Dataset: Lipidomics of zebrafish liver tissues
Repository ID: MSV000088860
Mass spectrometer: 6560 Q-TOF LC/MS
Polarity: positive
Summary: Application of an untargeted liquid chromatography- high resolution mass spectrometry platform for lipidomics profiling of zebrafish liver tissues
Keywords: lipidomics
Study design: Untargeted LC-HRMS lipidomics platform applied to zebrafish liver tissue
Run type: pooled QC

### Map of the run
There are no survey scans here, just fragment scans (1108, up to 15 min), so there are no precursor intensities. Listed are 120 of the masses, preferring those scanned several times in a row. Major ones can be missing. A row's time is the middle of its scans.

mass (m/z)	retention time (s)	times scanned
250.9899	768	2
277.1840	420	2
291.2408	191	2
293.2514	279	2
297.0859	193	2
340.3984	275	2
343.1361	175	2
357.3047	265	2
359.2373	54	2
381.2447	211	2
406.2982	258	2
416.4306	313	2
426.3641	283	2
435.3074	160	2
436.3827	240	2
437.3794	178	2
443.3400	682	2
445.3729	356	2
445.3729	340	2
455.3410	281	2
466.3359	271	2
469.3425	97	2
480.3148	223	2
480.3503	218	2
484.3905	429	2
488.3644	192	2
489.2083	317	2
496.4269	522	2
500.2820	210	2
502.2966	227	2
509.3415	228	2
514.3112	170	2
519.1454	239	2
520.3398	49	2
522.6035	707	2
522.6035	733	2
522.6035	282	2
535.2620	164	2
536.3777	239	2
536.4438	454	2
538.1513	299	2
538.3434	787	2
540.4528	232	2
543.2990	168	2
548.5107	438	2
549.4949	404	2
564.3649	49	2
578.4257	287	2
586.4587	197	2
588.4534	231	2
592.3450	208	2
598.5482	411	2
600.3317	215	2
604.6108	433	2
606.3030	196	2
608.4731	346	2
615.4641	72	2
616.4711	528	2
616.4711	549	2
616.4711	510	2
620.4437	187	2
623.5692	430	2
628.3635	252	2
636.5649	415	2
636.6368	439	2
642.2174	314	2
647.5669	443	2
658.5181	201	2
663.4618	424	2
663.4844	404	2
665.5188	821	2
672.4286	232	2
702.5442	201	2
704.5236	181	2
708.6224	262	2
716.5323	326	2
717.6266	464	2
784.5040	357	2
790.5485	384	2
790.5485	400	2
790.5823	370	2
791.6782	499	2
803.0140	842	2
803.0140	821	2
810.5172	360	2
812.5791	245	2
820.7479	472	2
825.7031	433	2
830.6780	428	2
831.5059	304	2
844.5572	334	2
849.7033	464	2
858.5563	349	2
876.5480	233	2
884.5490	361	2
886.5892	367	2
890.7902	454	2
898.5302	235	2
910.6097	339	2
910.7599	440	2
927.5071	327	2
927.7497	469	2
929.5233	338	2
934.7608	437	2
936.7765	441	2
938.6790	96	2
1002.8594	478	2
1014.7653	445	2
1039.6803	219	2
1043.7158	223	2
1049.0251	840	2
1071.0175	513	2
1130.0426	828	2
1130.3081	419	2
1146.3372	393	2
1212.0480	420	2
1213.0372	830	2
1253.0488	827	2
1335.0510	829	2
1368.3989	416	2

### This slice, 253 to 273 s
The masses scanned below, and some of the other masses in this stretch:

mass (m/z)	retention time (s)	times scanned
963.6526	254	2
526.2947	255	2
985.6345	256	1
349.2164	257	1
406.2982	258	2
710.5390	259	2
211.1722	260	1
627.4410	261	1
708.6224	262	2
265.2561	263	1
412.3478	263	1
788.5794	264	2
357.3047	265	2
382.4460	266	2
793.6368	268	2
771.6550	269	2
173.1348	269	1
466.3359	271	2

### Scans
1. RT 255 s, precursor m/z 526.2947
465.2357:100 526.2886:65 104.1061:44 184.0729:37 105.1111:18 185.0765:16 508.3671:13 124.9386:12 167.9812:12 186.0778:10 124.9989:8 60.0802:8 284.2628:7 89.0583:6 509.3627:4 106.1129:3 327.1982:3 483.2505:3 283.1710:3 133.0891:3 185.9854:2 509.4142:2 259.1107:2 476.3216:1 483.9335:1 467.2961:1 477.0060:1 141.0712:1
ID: Fragments with one fitting formula: 104.1061 C5H14NO+, 60.0802 C3H10N+.

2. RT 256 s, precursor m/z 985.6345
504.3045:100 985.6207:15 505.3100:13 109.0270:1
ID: Tentatively the lipid LPE 18:0 (C23H48NO7P, [2M+Na]+). This ion alone may not settle the call.

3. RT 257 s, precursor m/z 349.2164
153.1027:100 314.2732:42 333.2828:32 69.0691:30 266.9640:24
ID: Fragments with one fitting formula: 69.0691 C5H9+.

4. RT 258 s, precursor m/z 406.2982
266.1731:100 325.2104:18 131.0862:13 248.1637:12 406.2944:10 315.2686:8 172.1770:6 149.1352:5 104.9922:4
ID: Candidate ion formulas, none certain: C24H40NO4+ 0.70. If right, neutral C24H39NO4, [M+H]+. Under C24H40NO4+: assigned product ions: 315.2686 C22H35O+, 266.1731 C15H24NO3+, 248.1637 C15H22NO2+, 131.0862 C10H11+.

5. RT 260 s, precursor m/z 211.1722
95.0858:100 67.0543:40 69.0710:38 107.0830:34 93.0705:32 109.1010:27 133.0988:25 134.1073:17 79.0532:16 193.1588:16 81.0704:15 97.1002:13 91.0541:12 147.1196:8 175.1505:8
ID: Tentatively the lipid FA 13:1;O (C13H24O3, [M+H-H2O]+).
Peaks: 193.1588 = C13H21O+ (H2O lost); 109.1010 = C8H13+; 97.1002 = C7H13+; 95.0858 = C7H11+; 93.0705 = C7H9+; 91.0541 = C7H7+; 81.0704 = C6H9+; 79.0532 = C6H7+; 67.0543 = C5H7+

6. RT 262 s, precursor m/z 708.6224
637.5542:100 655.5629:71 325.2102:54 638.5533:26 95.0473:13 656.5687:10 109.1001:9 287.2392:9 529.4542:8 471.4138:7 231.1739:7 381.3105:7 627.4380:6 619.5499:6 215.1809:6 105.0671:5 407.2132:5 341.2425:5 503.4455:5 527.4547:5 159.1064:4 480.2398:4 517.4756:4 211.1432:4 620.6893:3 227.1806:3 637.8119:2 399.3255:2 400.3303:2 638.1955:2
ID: Ion formula probably C43H82NO6+. Class: Steroids and steroid derivatives. This scan alone may not settle the call.
Peaks: 655.5629 = C43H75O4+ (2 H2O + NH3 lost); 638.5533 = C42H72NO3+; 637.5542 = C43H73O3+; 503.4455 = C33H59O3+; 231.1739 = C16H23O+; 109.1001 = C8H13+

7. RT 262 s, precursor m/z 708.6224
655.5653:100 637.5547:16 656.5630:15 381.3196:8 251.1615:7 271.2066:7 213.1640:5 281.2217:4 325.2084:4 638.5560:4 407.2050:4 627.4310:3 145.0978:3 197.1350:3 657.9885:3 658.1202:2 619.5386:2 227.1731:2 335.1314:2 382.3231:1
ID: Likely formula C43H78O6 ([M+NH4]+, ion C43H82NO6+). Class: Steroids and steroid derivatives.
Peaks: 656.5630 = C42H74NO4+; 655.5653 = C43H75O4+ (2 H2O + NH3 lost); 637.5547 = C43H73O3+; 271.2066 = C19H27O+; 213.1640 = C16H21+
Structure candidates for C43H78O6 [M+NH4]+, most likely first: 0.13 CC(CCC(=O)OCCCCCCCCCCCCCCCCCCCO)C1CCC2C3C(O)CC4CC(O)CCC4(C)C3CC(O)C12C (in silico); 0.03 CCCCCCCCCCCCCCCC(=O)OCC(C)C(O)CCC(C)C1CCC2C3C(O)CC4CC(O)CCC4(C)C3CC(O)C12C (in silico); 0.84 other

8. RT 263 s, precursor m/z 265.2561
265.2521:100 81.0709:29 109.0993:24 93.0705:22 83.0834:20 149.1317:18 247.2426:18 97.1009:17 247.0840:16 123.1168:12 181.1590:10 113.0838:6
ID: Ion formula probably C18H33O+.
Peaks: 265.2521 = precursor; 247.2426 = C18H31+ (H2O lost); 181.1590 = C12H21O+ (C6H12 lost); 149.1317 = C11H17+; 123.1168 = C9H15+; 97.1009 = C7H13+; 93.0705 = C7H9+

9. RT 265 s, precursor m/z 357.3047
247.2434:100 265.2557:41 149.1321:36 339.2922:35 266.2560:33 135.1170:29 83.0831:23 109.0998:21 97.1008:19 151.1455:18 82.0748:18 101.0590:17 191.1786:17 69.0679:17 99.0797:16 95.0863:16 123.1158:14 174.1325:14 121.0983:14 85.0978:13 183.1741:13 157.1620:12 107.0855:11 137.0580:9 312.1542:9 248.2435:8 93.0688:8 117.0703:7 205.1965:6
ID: Composition C21H41O4+; not identified further.
Peaks: 247.2434 = C18H31+; 191.1786 = C14H23+; 183.1741 = C12H23O+; 149.1321 = C11H17+; 135.1170 = C10H15+; 123.1158 = C9H15+; 117.0703 = C9H9+; 107.0855 = C8H11+; 101.0590 = C5H9O2+; 99.0797 = C6H11O+; 97.1008 = C7H13+; 95.0863 = C7H11+; 93.0688 = C7H9+

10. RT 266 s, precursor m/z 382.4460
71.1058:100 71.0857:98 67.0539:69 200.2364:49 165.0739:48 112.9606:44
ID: Ion formula probably C26H56N+. This scan alone may not settle the call.

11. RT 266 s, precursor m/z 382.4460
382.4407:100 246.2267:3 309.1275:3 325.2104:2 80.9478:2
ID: Ion formula probably C26H56N+. This scan alone may not settle the call.

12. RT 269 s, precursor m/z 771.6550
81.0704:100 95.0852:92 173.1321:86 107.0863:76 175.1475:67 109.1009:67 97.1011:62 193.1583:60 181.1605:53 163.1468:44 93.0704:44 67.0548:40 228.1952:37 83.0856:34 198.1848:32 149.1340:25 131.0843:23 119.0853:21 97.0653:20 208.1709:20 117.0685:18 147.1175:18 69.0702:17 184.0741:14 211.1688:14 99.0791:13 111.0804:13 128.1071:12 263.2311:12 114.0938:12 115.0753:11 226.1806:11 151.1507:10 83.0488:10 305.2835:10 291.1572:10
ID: Fragments with one fitting formula: 173.1321 C13H17+, 147.1175 C11H15+, 119.0853 C9H11+, 109.1009 C8H13+, 107.0863 C8H11+, 97.1011 C7H13+, 97.0653 C6H9O+, 95.0852 C7H11+, 93.0704 C7H9+, 83.0856 C6H11+, 81.0704 C6H9+, 69.0702 C5H9+, 67.0548 C5H7+.

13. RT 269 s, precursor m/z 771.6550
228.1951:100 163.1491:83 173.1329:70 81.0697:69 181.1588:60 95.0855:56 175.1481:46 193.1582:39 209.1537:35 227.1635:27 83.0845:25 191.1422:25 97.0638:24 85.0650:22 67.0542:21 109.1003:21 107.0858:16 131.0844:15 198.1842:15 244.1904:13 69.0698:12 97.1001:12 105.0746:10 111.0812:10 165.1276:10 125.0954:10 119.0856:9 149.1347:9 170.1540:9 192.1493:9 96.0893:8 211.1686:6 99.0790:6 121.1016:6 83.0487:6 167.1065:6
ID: Fragments with one fitting formula: 173.1329 C13H17+, 165.1276 C11H17O+, 121.1016 C9H13+, 119.0856 C9H11+, 111.0812 C7H11O+, 107.0858 C8H11+, 97.1001 C7H13+, 95.0855 C7H11+, 85.0650 C5H9O+, 83.0845 C6H11+, 81.0697 C6H9+, 69.0698 C5H9+, 67.0542 C5H7+.

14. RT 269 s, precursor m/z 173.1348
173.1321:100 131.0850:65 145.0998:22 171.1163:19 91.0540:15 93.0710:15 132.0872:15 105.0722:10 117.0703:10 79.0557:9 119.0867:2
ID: Ion formula probably C13H17+. This spectrum alone may not be enough to confirm it.
Peaks: 173.1321 = precursor; 131.0850 = C10H11+ (C3H6 lost); 117.0703 = C9H9+ (C4H8 lost); 91.0540 = C7H7+ (C6H10 lost)

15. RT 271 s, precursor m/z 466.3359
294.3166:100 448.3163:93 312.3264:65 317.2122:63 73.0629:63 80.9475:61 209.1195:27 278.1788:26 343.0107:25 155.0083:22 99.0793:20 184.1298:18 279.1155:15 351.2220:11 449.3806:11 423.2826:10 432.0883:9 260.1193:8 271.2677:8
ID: Likely formula C23H48NO6P ([M+H]+, ion C23H49NO6P+). Class: Glycerophospholipids. This scan alone may not settle the call.
Peaks: 448.3163 = C23H47NO5P+ (H2O lost); 312.3264 = C20H42NO+; 294.3166 = C20H40N+; 99.0793 = C6H11O+
Structure candidates for C23H48NO6P [M+H]+, most likely first: 0.08 CCCCCCCCC=CCCCCCCCCNCCOP(=O)(O)OCC(O)CO (in silico); 0.92 other

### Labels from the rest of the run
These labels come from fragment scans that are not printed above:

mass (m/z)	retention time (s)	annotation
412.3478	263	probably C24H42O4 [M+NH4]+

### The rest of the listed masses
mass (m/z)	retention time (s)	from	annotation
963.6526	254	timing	probably [2M+H]+ of the molecule that gives 985.6345 (tentatively LPE 18:0)
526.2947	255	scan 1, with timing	probably [M+2Na-H]+ of the molecule that gives 985.6345 (tentatively LPE 18:0)
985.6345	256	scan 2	tentatively LPE 18:0, C23H48NO7P [2M+Na]+
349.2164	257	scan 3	unknown
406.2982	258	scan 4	unknown
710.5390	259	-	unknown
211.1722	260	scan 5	tentatively FA 13:1;O, C13H24O3 [M+H-H2O]+
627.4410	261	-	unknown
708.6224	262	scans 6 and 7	probably C43H78O6 [M+NH4]+
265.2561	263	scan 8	tentatively C18H33O+
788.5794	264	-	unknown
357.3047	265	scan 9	C21H41O4+
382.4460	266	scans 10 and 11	tentatively C26H56N+
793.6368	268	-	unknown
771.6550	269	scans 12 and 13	unknown
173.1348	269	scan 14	tentatively C13H17+
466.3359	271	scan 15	probably C23H48NO6P [M+H]+

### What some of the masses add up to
- At 256 s, 3 masses probably come from one molecule, tentatively LPE 18:0 (C23H48NO7P): 985.6345 [2M+Na]+, 526.2947 [M+2Na-H]+ and 963.6526 [2M+H]+.